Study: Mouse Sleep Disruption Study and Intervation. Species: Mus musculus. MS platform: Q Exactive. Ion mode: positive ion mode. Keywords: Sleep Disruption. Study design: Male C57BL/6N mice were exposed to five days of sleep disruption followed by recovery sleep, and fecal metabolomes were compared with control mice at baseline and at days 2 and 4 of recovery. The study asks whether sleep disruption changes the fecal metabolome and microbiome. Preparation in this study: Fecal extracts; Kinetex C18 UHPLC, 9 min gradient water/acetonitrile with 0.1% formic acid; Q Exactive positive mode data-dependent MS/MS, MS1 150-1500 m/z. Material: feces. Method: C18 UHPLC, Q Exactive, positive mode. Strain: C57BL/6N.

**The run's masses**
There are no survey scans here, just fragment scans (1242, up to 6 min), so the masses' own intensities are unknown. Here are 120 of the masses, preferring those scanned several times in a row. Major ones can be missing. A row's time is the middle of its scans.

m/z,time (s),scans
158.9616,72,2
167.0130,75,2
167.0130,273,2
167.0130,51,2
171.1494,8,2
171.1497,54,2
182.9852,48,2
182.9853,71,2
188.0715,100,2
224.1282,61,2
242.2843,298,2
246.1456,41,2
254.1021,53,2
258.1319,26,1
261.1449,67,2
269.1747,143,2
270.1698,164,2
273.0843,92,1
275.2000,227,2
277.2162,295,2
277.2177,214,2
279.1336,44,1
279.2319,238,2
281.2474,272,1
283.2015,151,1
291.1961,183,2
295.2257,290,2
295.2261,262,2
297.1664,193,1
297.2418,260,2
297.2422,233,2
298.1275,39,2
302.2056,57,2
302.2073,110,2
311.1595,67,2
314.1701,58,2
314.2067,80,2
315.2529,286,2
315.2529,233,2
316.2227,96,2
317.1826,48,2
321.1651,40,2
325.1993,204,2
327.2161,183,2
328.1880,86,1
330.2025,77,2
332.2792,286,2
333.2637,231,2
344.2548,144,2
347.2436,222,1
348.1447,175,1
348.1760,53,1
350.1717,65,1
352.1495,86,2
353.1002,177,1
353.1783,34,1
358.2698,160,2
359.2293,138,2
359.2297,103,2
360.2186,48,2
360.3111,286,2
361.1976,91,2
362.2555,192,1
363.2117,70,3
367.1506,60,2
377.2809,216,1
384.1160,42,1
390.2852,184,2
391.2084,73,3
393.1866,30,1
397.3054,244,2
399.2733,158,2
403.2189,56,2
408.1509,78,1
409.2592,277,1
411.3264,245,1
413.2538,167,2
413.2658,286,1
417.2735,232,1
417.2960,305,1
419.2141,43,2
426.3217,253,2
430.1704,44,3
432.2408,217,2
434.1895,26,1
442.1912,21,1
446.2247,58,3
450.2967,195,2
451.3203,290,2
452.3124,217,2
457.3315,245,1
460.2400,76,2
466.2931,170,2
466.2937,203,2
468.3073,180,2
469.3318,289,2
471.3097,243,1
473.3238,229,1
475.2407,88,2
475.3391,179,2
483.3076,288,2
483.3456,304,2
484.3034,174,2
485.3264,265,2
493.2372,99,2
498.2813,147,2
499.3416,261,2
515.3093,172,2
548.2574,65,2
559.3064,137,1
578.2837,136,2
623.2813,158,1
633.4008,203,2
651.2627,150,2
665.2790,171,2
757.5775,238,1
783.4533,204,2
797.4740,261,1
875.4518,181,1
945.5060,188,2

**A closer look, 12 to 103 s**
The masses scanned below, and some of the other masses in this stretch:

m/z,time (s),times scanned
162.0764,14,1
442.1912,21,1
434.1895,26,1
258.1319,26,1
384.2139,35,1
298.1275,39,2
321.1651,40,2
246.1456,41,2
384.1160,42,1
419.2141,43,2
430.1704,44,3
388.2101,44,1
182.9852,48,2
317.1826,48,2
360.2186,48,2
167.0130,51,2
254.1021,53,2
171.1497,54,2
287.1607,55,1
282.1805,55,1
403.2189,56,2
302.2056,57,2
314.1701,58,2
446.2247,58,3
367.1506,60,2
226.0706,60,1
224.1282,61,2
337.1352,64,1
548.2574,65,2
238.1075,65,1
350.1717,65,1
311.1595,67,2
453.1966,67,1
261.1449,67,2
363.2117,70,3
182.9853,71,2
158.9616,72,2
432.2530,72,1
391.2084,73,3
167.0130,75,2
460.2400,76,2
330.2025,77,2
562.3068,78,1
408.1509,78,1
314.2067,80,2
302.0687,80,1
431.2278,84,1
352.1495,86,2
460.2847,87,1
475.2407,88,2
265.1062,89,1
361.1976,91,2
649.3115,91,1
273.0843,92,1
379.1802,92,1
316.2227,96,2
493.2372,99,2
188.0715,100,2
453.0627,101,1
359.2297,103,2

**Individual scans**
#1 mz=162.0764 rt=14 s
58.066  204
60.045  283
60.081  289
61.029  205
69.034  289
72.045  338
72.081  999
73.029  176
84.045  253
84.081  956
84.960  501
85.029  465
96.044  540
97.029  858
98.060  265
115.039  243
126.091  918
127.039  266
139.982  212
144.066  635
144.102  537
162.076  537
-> Fragment formulas: 144.066 C6H10NO3+, 97.029 C5H5O2+, 84.081 C5H10N+, 72.081 C4H10N+. Composition C6H12NO4+; not identified further.
Candidates for C6H13NO5 [M+H-H2O]+, with the chance of each: 3-amino-3-deoxy-glucopyranose, NC1C(O)C(O)OC(CO)C1O, p=0.08; 2-amino-6-(hydroxymethyl)oxane-3,4,5-triol, NC1OC(CO)C(O)C(O)C1O, p=0.06; 1-amino-3,4,5,6-tetrahydroxyhexan-2-one, NCC(=O)C(O)C(O)C(O)CO, p=0.04; Glucosamine, NC1C(O)OC(CO)C(O)C1O, p=0.03; 6-(aminomethyl)oxane-2,3,4,5-tetrol, NCC1OC(O)C(O)C(O)C1O, p=0.03; other, p=0.76

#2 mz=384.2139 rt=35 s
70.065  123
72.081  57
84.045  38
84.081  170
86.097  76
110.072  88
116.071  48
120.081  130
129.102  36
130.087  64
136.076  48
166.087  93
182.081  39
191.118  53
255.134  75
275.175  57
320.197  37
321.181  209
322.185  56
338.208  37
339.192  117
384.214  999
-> Neutral losses: CH3NO to 339.192, CH2O2 to 338.208, CH2O2 + H2O to 320.197. Fragments: 321.181 C17H25N2O4+, 84.081 C5H10N+. Ion formula probably C18H30N3O6+.

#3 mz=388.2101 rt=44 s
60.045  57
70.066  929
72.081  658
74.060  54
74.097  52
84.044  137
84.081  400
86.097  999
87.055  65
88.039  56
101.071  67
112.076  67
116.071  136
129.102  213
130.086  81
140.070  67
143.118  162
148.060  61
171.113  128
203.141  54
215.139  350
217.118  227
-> By mass alone: 129.102 C6H13N2O+, 86.097 C5H12N+, 84.081 C5H10N+, 72.081 C4H10N+, 70.066 C4H8N+. Possible markers: 86.097 (leucine or isoleucine immonium), 84.081 (lysine or pipecolate immonium), 70.066 (proline immonium).

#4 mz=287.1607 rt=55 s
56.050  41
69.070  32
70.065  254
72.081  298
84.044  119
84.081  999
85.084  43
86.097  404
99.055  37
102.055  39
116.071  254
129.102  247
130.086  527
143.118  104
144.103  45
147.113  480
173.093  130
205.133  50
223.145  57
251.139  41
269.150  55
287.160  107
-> Neutral losses: C8H13NO5 to 84.081. Peaks explained: 147.113 C6H15N2O2+, 130.086 C6H12NO2+, 84.081 C5H10N+. C13H23N2O5+; most likely C13H22N2O5 as [M+H]+. No structure assigned.

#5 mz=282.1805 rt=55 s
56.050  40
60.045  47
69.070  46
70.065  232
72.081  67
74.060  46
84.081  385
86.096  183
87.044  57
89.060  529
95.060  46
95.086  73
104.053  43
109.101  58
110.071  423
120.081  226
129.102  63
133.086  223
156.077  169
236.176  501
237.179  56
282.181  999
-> Neutral losses: CH2O2 to 236.176. Likely 3-(1H-imidazol-5-yl)-2-(octanoylamino)propanoic acid, CCCCCCCC(=O)NC(Cc1cnc[nH]1)C(=O)O or a close isomer (C14H23N3O3, [M+H]+). Class: Carboxylic acids and derivatives.
Candidates for C14H23N3O3 [M+H]+, with the chance of each: 3-(1H-imidazol-5-yl)-2-(octanoylamino)propanoic acid, CCCCCCCC(=O)NC(Cc1cnc[nH]1)C(=O)O, p=0.24; His-C8:0, CCCCCCCC(=O)NC(Cc1ncc[nH]1)C(=O)O, p=0.15; other, p=0.61

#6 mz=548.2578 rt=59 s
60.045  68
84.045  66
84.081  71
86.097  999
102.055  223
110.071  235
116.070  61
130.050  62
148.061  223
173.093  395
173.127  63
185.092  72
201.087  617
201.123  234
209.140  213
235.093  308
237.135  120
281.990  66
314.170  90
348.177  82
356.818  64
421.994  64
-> C22H38N5O11+; most likely C22H37N5O11 as [M+H]+. No structure assigned.
Candidates for C22H37N5O11 [M+H]+, with the chance of each: CC(C)CC(NC(=O)C(CCC(=O)O)NC(=O)C(C)N)C(=O)NC(CO)C(=O)NC(CCC(=O)O)C(=O)O (in silico), p=0.11; other, p=0.89

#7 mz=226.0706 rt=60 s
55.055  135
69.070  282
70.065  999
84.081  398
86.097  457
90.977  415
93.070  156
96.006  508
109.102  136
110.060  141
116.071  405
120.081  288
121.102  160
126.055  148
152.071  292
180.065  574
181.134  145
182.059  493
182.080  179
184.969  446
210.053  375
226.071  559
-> Peaks explained: 180.065 C9H10NO3+, 70.065 C4H8N+. Ion formula probably C10H12NO5+.

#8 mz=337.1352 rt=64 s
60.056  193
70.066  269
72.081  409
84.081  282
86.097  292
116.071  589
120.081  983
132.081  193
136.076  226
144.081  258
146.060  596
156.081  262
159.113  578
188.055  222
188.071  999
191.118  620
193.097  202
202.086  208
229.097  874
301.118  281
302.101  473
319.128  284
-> Peaks explained: 229.097 C13H13N2O2+, 188.071 C11H10NO2+, 120.081 C8H10N+. Formula only (level 4): C20H17FN2O2, [M+H]+.

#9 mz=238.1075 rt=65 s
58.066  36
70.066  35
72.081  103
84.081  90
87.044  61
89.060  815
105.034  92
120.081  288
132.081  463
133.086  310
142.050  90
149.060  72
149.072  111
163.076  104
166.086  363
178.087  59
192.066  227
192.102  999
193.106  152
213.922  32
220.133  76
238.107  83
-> Fragments: 192.102 C11H14NO2+, 132.081 C9H10N+, 89.060 C4H9O2+. C12H16NO4+; most likely C12H15NO4 as [M+H]+. No structure assigned.

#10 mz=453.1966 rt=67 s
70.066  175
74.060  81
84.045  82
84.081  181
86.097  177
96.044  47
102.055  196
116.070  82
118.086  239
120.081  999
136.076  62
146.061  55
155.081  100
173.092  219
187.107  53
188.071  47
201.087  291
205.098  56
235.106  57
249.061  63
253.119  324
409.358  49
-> By mass alone: 173.092 C7H13N2O3+, 120.081 C8H10N+, 118.086 C5H12NO2+, 102.055 C4H8NO2+, 84.081 C5H10N+. Possible markers: 120.081 (phenylalanine immonium), 84.081 (lysine or pipecolate immonium).

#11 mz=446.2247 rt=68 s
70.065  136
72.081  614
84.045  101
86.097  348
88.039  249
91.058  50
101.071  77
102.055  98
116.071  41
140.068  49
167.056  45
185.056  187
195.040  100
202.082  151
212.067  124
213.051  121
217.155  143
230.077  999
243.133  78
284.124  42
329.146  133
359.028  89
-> Assigned ions: 230.077 C8H12N3O5+, 72.081 C4H10N+. C18H32N5O8+; most likely C18H31N5O8 as [M+H]+. No structure assigned. Class: Polypeptides.
Candidates for C18H31N5O8 [M+H]+, with the chance of each: CC(C)C(NC(=O)C(NC(=O)C(CC(N)=O)NC(=O)C(N)CC(=O)O)C(C)C)C(=O)O (in silico), p=0.18; other, p=0.82

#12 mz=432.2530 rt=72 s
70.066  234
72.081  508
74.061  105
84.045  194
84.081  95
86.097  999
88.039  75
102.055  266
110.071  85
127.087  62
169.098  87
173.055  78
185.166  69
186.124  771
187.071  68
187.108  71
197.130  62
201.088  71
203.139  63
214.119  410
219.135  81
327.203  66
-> By mass alone: 102.055 C4H8NO2+, 86.097 C5H12N+, 84.045 C4H6NO+, 72.081 C4H10N+, 70.066 C4H8N+. Possible markers: 86.097 (leucine or isoleucine immonium), 84.045 (glutamate or glutamine fragment), 70.066 (proline immonium). Candidate ion formulas, none certain: C20H38N3O5S+ 0.48.

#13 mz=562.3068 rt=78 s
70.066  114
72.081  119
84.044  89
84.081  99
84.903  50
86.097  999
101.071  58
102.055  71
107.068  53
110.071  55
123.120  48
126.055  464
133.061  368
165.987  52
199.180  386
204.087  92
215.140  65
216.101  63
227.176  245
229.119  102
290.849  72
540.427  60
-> By mass alone: 86.097 C5H12N+, 84.081 C5H10N+, 84.044 C4H6NO+, 72.081 C4H10N+, 70.066 C4H8N+. Possible markers: 86.097 (leucine or isoleucine immonium).

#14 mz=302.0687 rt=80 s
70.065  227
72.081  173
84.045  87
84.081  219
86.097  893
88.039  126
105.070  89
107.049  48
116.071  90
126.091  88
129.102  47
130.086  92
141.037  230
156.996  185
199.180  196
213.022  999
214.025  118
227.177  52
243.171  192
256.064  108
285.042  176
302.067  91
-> Neutral losses: NH3 to 285.042, CH2O2 to 256.064. Candidate ion formulas, none certain: C12H16NO6S+ 0.60; C15H13ClN3O2+ 0.40. Top candidate: [M+H]+ of C12H15NO6S. Assuming C12H16NO6S+: assigned ions: 213.022 C9H9O4S+, 141.037 C7H9OS+, 86.097 C5H12N+.

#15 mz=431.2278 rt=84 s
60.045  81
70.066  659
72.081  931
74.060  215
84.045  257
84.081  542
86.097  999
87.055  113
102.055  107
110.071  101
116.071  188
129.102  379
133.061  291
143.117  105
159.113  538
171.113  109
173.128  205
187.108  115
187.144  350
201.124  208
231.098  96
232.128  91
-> By mass alone: 159.113 C7H15N2O2+, 86.097 C5H12N+, 84.081 C5H10N+, 72.081 C4H10N+, 70.066 C4H8N+. Possible markers: 86.097 (leucine or isoleucine immonium), 84.081 (lysine or pipecolate immonium), 70.066 (proline immonium).

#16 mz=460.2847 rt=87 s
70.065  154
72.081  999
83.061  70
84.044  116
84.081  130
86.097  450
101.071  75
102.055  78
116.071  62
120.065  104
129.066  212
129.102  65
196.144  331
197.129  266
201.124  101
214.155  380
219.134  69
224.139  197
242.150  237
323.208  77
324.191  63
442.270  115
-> By mass alone: 129.066 C5H9N2O2+, 86.097 C5H12N+, 84.081 C5H10N+, 72.081 C4H10N+, 70.065 C4H8N+. Possible markers: 86.097 (leucine or isoleucine immonium), 70.065 (proline immonium). Candidate ion formulas, none certain: C22H42N3O5S+ 0.12.

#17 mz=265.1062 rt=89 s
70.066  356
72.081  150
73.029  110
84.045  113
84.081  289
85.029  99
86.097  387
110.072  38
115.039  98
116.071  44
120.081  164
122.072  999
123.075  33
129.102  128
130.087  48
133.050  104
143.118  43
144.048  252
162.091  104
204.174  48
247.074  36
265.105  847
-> By mass alone: 122.072 C6H8N3+, 120.081 C8H10N+, 86.097 C5H12N+, 84.081 C5H10N+, 70.066 C4H8N+. Possible markers: 120.081 (phenylalanine immonium), 86.097 (leucine or isoleucine immonium), 84.081 (lysine or pipecolate immonium).

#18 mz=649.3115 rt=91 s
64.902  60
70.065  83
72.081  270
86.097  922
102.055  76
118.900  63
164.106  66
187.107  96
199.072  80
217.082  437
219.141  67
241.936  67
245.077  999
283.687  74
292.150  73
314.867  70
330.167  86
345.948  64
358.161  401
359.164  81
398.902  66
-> By mass alone: 102.055 C4H8NO2+, 86.097 C5H12N+, 72.081 C4H10N+, 70.065 C4H8N+. Possible markers: 86.097 (leucine or isoleucine immonium).

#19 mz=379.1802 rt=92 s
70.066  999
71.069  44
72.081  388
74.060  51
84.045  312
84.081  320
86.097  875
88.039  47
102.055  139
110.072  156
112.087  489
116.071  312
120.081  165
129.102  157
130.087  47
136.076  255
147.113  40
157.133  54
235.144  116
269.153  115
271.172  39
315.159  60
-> By mass alone: 112.087 C5H10N3+, 86.097 C5H12N+, 84.081 C5H10N+, 72.081 C4H10N+, 70.066 C4H8N+. Possible markers: 86.097 (leucine or isoleucine immonium), 84.081 (lysine or pipecolate immonium), 70.066 (proline immonium). Candidate ion formulas, none certain: C18H27N4O3S+ 0.17.

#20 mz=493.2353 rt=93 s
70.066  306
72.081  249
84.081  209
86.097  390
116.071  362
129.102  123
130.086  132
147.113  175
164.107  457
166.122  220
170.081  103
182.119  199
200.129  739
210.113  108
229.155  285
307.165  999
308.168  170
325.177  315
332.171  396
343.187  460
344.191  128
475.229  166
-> By mass alone: 164.107 C10H14NO+, 116.071 C5H10NO2+, 86.097 C5H12N+, 72.081 C4H10N+, 70.066 C4H8N+. Possible markers: 86.097 (leucine or isoleucine immonium), 70.066 (proline immonium).

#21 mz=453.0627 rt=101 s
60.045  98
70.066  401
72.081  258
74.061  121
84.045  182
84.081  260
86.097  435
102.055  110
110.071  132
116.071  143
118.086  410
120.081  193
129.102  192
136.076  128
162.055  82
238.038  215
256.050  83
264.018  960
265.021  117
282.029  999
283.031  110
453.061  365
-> By mass alone: 118.086 C5H12NO2+, 86.097 C5H12N+, 84.081 C5H10N+, 72.081 C4H10N+, 70.066 C4H8N+. Possible markers: 86.097 (leucine or isoleucine immonium), 84.081 (lysine or pipecolate immonium), 70.066 (proline immonium). Candidate ion formulas, none certain: C15H21N2O10S2+ 0.18.

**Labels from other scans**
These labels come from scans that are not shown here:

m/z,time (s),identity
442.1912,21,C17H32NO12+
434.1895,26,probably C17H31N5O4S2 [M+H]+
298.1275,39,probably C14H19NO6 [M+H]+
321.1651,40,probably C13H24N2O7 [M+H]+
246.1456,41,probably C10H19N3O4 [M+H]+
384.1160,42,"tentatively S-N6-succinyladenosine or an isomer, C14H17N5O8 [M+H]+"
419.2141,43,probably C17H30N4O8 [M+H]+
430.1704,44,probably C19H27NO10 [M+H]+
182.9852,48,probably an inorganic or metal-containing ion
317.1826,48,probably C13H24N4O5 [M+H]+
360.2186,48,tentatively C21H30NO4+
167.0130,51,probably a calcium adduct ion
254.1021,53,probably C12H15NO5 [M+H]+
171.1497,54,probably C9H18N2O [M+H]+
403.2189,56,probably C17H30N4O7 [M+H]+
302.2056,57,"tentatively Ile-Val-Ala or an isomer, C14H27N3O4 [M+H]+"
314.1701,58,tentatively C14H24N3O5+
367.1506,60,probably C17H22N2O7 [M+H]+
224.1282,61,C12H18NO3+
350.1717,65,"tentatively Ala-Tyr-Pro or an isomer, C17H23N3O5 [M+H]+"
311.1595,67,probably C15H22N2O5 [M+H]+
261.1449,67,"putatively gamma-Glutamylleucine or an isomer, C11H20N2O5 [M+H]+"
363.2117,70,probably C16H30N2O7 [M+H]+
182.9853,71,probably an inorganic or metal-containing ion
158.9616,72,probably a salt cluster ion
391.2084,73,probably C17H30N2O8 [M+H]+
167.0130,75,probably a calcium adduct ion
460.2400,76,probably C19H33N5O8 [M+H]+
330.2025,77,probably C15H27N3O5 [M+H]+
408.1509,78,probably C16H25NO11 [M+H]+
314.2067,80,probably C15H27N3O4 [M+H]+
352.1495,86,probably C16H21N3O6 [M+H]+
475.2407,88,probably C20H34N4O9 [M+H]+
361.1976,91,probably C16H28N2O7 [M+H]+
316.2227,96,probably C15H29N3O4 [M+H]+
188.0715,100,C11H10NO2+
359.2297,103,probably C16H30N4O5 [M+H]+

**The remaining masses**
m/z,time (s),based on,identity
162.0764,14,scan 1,C6H12NO4+
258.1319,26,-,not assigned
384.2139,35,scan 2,tentatively C18H30N3O6+
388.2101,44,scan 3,not assigned
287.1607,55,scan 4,probably C13H22N2O5 [M+H]+
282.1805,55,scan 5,"likely 3-(1H-imidazol-5-yl)-2-(octanoylamino)propanoic acid or an isomer, C14H23N3O3 [M+H]+"
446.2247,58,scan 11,probably C18H31N5O8 [M+H]+
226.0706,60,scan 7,tentatively C10H12NO5+
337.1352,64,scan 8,probably C20H17FN2O2 [M+H]+
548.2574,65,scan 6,probably C22H37N5O11 [M+H]+
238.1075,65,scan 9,probably C12H15NO4 [M+H]+
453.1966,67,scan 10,not assigned
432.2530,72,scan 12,not assigned
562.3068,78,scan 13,not assigned
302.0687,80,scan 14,not assigned
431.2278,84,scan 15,not assigned
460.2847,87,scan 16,not assigned
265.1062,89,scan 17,not assigned
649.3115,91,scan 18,not assigned
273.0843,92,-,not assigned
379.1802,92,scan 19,not assigned
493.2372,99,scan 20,not assigned
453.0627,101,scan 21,not assigned